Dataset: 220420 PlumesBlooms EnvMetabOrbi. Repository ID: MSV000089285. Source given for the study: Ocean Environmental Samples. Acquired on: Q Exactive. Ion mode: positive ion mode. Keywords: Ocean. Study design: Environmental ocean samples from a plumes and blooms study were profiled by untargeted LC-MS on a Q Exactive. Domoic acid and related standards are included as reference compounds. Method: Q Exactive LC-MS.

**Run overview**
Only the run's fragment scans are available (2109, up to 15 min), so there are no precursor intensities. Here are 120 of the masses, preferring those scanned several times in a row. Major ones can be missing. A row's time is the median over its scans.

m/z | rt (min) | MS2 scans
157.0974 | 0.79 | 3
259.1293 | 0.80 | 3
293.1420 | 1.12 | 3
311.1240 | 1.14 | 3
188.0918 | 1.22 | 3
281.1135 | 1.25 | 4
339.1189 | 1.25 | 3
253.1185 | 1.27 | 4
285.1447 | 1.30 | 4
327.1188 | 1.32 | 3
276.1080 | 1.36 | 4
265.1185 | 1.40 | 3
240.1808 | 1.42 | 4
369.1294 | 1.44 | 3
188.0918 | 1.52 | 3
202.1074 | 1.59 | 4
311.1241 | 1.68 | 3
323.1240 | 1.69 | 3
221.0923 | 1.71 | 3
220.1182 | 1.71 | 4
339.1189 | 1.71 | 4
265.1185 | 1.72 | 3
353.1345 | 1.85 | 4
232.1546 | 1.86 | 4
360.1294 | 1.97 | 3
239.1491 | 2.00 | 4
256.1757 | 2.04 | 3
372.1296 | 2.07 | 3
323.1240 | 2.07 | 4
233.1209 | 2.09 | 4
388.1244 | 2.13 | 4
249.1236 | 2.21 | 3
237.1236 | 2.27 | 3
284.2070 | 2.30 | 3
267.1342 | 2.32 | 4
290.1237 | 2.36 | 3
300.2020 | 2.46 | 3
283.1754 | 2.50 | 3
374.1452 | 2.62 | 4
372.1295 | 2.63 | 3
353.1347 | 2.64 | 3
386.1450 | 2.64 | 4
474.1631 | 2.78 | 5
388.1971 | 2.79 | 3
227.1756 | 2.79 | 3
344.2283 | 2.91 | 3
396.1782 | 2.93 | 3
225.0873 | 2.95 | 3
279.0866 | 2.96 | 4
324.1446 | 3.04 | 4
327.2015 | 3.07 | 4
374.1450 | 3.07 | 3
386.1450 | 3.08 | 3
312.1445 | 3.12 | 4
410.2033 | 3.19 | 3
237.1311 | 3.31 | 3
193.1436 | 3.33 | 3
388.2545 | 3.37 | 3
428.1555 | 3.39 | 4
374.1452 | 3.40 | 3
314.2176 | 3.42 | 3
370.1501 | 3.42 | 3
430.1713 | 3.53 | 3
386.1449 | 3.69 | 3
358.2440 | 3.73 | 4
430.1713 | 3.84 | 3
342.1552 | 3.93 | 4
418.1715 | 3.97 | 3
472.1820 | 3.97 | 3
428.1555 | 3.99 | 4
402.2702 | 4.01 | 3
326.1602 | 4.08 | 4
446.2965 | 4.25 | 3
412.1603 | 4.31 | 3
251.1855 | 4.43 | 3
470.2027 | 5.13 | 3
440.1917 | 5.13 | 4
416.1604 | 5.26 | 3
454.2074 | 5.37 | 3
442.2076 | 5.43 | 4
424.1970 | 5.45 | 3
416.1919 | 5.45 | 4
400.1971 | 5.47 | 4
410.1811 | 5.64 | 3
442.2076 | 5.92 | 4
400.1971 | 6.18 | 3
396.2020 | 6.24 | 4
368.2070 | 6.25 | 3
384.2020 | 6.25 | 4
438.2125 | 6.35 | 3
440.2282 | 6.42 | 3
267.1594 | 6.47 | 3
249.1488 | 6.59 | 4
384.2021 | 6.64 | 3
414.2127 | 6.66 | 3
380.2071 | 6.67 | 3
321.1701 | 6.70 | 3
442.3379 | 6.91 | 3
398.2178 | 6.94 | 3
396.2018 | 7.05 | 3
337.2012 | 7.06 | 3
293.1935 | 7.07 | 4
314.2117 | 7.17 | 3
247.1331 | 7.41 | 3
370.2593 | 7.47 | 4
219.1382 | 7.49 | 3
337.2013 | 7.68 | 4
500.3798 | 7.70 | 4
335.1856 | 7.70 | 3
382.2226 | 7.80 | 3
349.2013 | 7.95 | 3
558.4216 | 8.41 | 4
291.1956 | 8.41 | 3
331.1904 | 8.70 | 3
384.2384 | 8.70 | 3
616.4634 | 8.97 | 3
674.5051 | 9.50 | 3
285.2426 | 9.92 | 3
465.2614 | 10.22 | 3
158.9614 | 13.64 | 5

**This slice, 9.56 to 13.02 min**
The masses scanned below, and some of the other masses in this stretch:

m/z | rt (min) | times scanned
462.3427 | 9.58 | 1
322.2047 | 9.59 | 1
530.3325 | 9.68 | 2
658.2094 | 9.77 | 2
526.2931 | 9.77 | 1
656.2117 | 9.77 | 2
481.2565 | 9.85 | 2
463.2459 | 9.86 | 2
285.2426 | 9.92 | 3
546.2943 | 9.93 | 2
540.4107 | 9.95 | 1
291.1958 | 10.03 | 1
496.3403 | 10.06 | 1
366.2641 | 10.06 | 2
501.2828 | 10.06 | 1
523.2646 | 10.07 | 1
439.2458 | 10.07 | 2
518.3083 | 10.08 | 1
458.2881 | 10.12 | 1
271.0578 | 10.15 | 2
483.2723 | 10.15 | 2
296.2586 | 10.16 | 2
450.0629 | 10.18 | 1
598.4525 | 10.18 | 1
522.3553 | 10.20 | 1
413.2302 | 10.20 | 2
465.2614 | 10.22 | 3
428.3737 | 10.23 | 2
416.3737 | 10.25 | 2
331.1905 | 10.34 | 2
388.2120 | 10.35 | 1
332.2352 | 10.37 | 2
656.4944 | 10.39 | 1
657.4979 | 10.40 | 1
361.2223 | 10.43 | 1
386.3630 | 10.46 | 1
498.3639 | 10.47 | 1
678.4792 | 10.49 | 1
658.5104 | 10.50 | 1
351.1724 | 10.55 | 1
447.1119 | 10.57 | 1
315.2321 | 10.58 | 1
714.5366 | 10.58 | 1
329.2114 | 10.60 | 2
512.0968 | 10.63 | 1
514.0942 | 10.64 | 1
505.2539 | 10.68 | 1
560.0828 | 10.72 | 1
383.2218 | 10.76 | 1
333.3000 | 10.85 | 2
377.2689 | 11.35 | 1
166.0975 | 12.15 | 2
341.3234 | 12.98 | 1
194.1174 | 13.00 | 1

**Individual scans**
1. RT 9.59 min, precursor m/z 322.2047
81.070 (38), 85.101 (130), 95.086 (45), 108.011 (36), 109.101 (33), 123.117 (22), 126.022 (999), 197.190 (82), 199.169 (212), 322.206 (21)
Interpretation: Ion C15H32NO4S+, likely [M+H]+ of C15H31NO4S; structure open. Class: Fatty Acyls.
Fragment ions:
  85.101 C6H13+
  95.086 C7H11+
  126.022 C2H8NO3S+
  197.190 C13H25O+
  199.169 C12H23O2+
  322.206 precursor

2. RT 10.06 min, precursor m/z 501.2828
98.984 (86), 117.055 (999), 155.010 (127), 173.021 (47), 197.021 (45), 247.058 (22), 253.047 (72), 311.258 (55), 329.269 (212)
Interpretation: A weak lead: LPG 16:0;O, C22H45O10P, [M+H]+.
Fragment ions:
  98.984 H4O4P+
  117.055 C5H9O3+
  155.010 C3H8O5P+
  173.021 C3H10O6P+
  197.021 C5H10O6P+
  253.047 C8H14O7P+
  311.258 C19H35O3+
  329.269 C19H37O4+

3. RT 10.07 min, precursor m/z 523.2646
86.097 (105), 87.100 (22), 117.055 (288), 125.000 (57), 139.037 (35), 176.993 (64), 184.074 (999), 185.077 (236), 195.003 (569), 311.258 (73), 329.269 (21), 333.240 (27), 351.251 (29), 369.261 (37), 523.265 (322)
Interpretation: Elutes with scan 2, and together they fit one molecule, C22H45O10P, as [M+H]+ there and [M+Na]+ here. Without that clue: By mass alone: 117.055 C5H9O3+, 86.097 C5H12N+. No formula scored well. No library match.

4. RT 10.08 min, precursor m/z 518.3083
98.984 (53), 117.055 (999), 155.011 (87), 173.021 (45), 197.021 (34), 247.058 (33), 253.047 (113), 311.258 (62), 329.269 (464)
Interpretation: Appears at about the same time as scan 2, and the two masses fit one molecule, C22H45O10P, as [M+H]+ there and [M+NH4]+ here. A weak lead: LPG 16:0;O, C22H45O10P, [M+NH4]+.
Fragment ions:
  98.984 H4O4P+
  117.055 C5H9O3+
  155.011 C3H8O5P+
  173.021 C3H10O6P+
  253.047 C8H14O7P+
  311.258 C19H35O3+
  329.269 C19H37O4+

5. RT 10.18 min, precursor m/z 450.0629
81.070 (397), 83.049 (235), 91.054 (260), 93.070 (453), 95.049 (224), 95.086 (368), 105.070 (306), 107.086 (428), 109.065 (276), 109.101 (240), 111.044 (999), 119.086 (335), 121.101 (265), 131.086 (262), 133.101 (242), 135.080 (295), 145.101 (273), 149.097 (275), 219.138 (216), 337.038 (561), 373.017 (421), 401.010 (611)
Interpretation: By mass alone: 149.097 C10H13O+, 145.101 C11H13+, 135.080 C9H11O+, 133.101 C10H13+, 131.086 C10H11+, 121.101 C9H13+, 119.086 C9H11+, 111.044 C6H7O2+, 109.101 C8H13+, 109.065 C7H9O+, 107.086 C8H11+, 105.070 C8H9+, 95.086 C7H11+, 95.049 C6H7O+, 93.070 C7H9+, 91.054 C7H7+, 83.049 C5H7O+, 81.070 C6H9+. Possible markers: 91.054 (benzyl or tropylium). Tentative formulas, best first: C23H13FNO8+ 0.08. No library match.

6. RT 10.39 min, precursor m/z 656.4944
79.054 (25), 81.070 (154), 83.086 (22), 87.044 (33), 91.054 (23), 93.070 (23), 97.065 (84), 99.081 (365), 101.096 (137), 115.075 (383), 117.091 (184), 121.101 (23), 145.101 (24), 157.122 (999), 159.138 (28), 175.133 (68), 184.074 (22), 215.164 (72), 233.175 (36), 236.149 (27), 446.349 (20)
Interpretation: Ion C33H70NO11+, likely [M+NH4]+ of C33H66O11; structure open. Class: Organooxygen compounds.
Chance of each structure for C33H66O11 [M+NH4]+:
  C=CCOCC(C)OCC(C)OCC(C)OCC(C)OCC(C)OCC(C)OCC(C)OCC(C)OCC(C)OCC(C)O (in silico), p=0.15
  C=CCOC(C)COC(C)COC(C)COC(C)COC(C)COC(C)COC(C)COC(C)COC(C)COC(C)CO (in silico), p=0.05
  not listed, p=0.80
Fragment ions:
  81.070 C6H9+
  97.065 C6H9O+
  99.081 C6H11O+
  101.096 C6H13O+
  115.075 C6H11O2+
  117.091 C6H13O2+
  157.122 C9H17O2+
  175.133 C9H19O3+
  215.164 C12H23O3+

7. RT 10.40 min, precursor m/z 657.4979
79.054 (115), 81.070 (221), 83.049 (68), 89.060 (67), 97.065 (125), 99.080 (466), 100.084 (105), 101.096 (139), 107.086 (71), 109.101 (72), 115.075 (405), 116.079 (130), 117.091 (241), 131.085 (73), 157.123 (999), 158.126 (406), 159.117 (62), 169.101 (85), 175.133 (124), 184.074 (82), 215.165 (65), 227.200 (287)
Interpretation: Ion C33H70NO11+, likely [M+NH4]+ of C33H66O11; structure open. Class: Organooxygen compounds. What was isolated is the M+1 isotope of that ion.

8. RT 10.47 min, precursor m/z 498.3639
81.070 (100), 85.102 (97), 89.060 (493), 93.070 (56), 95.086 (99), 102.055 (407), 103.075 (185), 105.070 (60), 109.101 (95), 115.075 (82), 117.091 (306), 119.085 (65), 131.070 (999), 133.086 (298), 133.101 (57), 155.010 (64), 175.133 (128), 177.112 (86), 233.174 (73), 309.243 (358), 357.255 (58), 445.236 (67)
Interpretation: Best ion formula, uncertain: C24H52NO9+. This spectrum alone may not be enough to confirm it.
Fragment ions:
  81.070 C6H9+
  85.102 C6H13+
  89.060 C4H9O2+
  93.070 C7H9+
  95.086 C7H11+
  103.075 C5H11O2+
  105.070 C8H9+
  109.101 C8H13+
  115.075 C6H11O2+
  117.091 C6H13O2+
  119.085 C9H11+
  131.070 C6H11O3+
  133.086 C6H13O3+
  133.101 C10H13+
  175.133 C9H19O3+
  177.112 C8H17O4+
  233.174 C12H25O4+

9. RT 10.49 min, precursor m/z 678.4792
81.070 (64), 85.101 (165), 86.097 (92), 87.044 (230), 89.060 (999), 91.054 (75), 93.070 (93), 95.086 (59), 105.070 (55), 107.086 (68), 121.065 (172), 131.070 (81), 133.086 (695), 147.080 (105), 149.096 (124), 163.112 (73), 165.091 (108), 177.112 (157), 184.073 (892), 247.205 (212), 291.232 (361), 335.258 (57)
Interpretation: By mass alone: 165.091 C10H13O2+, 163.112 C11H15O+, 149.096 C10H13O+, 133.086 C6H13O3+, 131.070 C6H11O3+, 121.065 C8H9O+, 107.086 C8H11+, 105.070 C8H9+, 95.086 C7H11+, 93.070 C7H9+, 91.054 C7H7+, 89.060 C4H9O2+, 87.044 C4H7O2+, 86.097 C5H12N+, 85.101 C6H13+, 81.070 C6H9+. Possible markers: 133.086 (polyethylene glycol unit), 89.060 (polyethylene glycol unit). No formula scored well. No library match.

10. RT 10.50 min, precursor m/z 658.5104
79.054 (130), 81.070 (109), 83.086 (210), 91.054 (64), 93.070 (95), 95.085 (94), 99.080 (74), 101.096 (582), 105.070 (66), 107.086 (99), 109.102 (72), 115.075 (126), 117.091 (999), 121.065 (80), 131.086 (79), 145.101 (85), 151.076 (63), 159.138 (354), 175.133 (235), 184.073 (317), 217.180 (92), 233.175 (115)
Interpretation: By mass alone: 159.138 C9H19O2+, 145.101 C11H13+, 131.086 C10H11+, 121.065 C8H9O+, 117.091 C6H13O2+, 115.075 C6H11O2+, 109.102 C8H13+, 107.086 C8H11+, 105.070 C8H9+, 101.096 C6H13O+, 99.080 C6H11O+, 95.085 C7H11+, 93.070 C7H9+, 91.054 C7H7+, 83.086 C6H11+, 81.070 C6H9+, 79.054 C6H7+. No formula scored well. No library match.

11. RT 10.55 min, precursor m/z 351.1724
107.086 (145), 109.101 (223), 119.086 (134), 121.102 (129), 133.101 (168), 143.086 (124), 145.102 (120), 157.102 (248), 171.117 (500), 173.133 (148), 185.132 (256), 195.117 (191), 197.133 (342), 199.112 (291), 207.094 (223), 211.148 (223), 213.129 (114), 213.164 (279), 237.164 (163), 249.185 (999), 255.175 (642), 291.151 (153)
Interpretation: Neutral losses: C2H4O2 to 291.151. By mass alone: 173.133 C13H17+, 171.117 C13H15+, 157.102 C12H13+, 145.102 C11H13+, 143.086 C11H11+, 133.101 C10H13+, 121.102 C9H13+, 119.086 C9H11+, 109.101 C8H13+, 107.086 C8H11+. Tentative formulas, best first: C19H28O4P+ 0.19. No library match.

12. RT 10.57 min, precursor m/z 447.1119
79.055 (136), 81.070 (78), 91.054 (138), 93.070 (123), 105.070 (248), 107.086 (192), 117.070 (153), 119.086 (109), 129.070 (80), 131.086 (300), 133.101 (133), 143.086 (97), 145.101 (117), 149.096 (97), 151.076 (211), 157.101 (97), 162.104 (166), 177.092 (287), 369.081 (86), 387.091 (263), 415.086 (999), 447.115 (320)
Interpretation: Neutral losses: CH4O to 415.086, C2H4O2 to 387.091. By mass alone: 157.101 C12H13+, 151.076 C9H11O2+, 149.096 C10H13O+, 145.101 C11H13+, 143.086 C11H11+, 133.101 C10H13+, 131.086 C10H11+, 129.070 C10H9+, 119.086 C9H11+, 117.070 C9H9+, 107.086 C8H11+, 105.070 C8H9+, 93.070 C7H9+, 91.054 C7H7+, 81.070 C6H9+, 79.055 C6H7+. Tentative formulas, best first: C23H19N4O4S+ 0.10. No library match.

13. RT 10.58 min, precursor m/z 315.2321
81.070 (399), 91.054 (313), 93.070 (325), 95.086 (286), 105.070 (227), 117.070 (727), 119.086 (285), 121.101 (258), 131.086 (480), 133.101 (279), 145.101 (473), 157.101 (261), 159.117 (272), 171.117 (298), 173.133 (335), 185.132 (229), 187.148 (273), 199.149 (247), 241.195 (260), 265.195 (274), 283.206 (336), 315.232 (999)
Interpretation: A weak lead: FA 20:5;O methyl ester, C21H32O3, [M+H-H2O]+.
Fragment ions:
  81.070 C6H9+
  91.054 C7H7+
  93.070 C7H9+
  95.086 C7H11+
  105.070 C8H9+
  117.070 C9H9+
  119.086 C9H11+
  121.101 C9H13+
  131.086 C10H11+
  133.101 C10H13+
  145.101 C11H13+
  157.101 C12H13+
  159.117 C12H15+
  171.117 C13H15+
  173.133 C13H17+
  185.132 C14H17+
  187.148 C14H19+
  199.149 C15H19+
  241.195 C18H25+ loss of C3H6O2
  265.195 C20H25+
  283.206 C20H27O+ loss of CH4O
  315.232 precursor

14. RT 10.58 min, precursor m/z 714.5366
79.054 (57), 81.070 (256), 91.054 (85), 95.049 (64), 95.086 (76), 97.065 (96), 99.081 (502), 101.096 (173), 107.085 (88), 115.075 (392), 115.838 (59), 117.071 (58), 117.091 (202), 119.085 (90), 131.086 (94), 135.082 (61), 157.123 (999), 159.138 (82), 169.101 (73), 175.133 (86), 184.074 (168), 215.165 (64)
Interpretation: Best ion formula, uncertain: C36H76NO12+.
Chance of each structure for C36H72O12 [M+NH4]+:
  C=CCOCC(C)OCC(C)OCC(C)OCC(C)OCC(C)OCC(C)OCC(C)OCC(C)OCC(C)OCC(C)OCC(C)O (in silico), p=0.17
  not listed, p=0.83
Fragment ions:
  79.054 C6H7+
  81.070 C6H9+
  91.054 C7H7+
  95.049 C6H7O+
  95.086 C7H11+
  97.065 C6H9O+
  99.081 C6H11O+
  101.096 C6H13O+
  107.085 C8H11+
  115.075 C6H11O2+
  117.071 C9H9+
  117.091 C6H13O2+
  119.085 C9H11+
  131.086 C10H11+
  135.082 C9H11O+
  157.123 C9H17O2+
  159.138 C9H19O2+
  169.101 C13H13+
  175.133 C9H19O3+
  215.165 C12H23O3+

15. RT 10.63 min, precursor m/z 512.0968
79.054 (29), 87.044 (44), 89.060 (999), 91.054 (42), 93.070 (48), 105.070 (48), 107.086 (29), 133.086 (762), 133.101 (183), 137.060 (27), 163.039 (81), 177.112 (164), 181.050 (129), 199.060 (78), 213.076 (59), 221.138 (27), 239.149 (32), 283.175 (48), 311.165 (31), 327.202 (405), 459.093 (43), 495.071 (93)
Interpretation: By mass alone: 133.101 C10H13+, 133.086 C6H13O3+, 89.060 C4H9O2+. Possible markers: 133.086 (polyethylene glycol unit), 89.060 (polyethylene glycol unit). No formula scored well. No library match.

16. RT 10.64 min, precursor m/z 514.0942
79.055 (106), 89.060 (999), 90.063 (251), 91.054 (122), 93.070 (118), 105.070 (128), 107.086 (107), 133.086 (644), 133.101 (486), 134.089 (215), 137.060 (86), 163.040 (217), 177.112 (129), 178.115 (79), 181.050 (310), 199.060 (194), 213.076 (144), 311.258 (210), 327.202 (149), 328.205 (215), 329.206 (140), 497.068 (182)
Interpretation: Neutral losses: NH3 to 497.068. Tentative formulas, best first: C19H20N3O14+ 0.64. Top candidate: [M+H]+ of C19H19N3O14. Assuming C19H20N3O14+: fragments: 497.068 C19H17N2O14+, 213.076 C10H13O5+, 199.060 C9H11O5+, 181.050 C9H9O4+, 163.040 C9H7O3+, 137.060 C8H9O2+, 133.101 C10H13+, 133.086 C6H13O3+, 107.086 C8H11+, 105.070 C8H9+, 93.070 C7H9+, 91.054 C7H7+, 89.060 C4H9O2+, 79.055 C6H7+. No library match.

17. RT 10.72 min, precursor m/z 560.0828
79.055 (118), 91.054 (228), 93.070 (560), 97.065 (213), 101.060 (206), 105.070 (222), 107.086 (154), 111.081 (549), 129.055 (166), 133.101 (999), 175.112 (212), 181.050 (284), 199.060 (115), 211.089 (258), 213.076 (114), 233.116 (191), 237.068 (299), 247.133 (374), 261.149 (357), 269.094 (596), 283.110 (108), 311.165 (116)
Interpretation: By mass alone: 133.101 C10H13+, 129.055 C6H9O3+, 111.081 C7H11O+, 107.086 C8H11+, 105.070 C8H9+, 101.060 C5H9O2+, 97.065 C6H9O+, 93.070 C7H9+, 91.054 C7H7+, 79.055 C6H7+. Possible markers: 91.054 (benzyl or tropylium). No formula scored well. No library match.

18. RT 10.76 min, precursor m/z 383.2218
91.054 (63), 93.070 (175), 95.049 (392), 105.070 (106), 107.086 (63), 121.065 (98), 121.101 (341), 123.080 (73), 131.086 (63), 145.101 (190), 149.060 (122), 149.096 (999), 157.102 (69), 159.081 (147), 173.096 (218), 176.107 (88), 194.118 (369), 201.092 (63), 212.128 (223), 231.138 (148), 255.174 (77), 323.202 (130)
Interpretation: Neutral losses: C2H4O2 to 323.202. By mass alone: 157.102 C12H13+, 149.096 C10H13O+, 145.101 C11H13+, 131.086 C10H11+, 123.080 C8H11O+, 121.101 C9H13+, 121.065 C8H9O+, 107.086 C8H11+, 105.070 C8H9+, 95.049 C6H7O+, 93.070 C7H9+, 91.054 C7H7+. No formula scored well. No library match.

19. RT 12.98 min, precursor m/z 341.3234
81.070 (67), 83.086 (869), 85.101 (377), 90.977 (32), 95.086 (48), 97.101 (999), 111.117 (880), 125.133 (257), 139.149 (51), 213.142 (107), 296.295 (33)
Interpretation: Ion C22H45S+, likely [M+H]+ of C22H44S; structure open.
Fragment ions:
  81.070 C6H9+
  83.086 C6H11+
  85.101 C6H13+
  95.086 C7H11+
  97.101 C7H13+
  111.117 C8H15+
  125.133 C9H17+
  139.149 C10H19+

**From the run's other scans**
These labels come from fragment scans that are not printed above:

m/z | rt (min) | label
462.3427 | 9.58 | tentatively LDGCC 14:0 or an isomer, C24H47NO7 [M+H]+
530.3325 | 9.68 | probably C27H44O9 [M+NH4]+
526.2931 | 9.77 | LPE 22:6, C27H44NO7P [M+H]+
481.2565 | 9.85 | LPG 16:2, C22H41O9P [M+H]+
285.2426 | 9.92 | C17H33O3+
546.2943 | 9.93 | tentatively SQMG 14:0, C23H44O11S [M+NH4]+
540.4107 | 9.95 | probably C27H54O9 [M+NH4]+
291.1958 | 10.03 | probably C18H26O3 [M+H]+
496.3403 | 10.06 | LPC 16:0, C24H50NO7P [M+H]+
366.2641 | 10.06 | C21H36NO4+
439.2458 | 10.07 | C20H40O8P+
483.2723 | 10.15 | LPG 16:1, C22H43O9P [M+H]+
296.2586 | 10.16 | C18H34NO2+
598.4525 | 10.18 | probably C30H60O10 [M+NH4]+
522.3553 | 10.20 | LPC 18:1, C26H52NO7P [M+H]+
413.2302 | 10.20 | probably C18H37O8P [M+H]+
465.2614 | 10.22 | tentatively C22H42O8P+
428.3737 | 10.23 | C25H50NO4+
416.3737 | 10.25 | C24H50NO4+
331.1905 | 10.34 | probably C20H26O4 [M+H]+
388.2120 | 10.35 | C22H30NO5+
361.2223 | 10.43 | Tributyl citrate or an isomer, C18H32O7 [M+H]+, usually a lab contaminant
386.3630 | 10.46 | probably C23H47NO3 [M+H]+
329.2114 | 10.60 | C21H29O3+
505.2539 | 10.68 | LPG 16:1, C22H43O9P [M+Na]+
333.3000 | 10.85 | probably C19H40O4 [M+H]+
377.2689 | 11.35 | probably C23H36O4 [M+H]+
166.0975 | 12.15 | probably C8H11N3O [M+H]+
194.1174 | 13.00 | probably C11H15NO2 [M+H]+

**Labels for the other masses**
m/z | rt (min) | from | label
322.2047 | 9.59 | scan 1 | probably C15H31NO4S [M+H]+
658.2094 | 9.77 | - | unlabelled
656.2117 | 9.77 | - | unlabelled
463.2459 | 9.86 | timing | probably [M+H-H2O]+ of the molecule that gives 481.2565 (LPG 16:2)
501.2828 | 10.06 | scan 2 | tentatively LPG 16:0;O, C22H45O10P [M+H]+
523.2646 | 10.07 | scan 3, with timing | probably [M+Na]+ of the molecule that gives 501.2828 (tentatively LPG 16:0;O)
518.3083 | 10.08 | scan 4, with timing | probably [M+NH4]+ of the molecule that gives 501.2828 (tentatively LPG 16:0;O)
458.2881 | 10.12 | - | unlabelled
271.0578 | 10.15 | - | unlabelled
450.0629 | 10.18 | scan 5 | unlabelled
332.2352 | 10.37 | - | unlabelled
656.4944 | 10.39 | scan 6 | probably C33H66O11 [M+NH4]+
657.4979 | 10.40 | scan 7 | perhaps an isotope peak of C33H70NO11+
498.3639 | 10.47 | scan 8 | tentatively C24H52NO9+
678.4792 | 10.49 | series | probably an ethoxylated polymer, in a series with steps of C2H4O
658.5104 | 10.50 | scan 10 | unlabelled
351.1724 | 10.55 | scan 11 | unlabelled
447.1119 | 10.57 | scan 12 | unlabelled
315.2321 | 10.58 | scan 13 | tentatively FA 20:5;O methyl ester, C21H32O3 [M+H-H2O]+
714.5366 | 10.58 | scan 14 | tentatively C36H76NO12+
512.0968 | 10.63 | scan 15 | unlabelled
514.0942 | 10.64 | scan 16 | unlabelled
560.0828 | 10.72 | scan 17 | unlabelled
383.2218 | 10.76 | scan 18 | unlabelled
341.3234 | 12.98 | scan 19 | probably C22H44S [M+H]+

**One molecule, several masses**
- At 9.85 min, 2 masses probably come from one molecule, LPG 16:2 (C22H41O9P): 481.2565 [M+H]+ and 463.2459 [M+H-H2O]+.
- At 10.06 min, 3 masses probably come from one molecule, tentatively LPG 16:0;O (C22H45O10P): 501.2828 [M+H]+, 523.2646 [M+Na]+ and 518.3083 [M+NH4]+.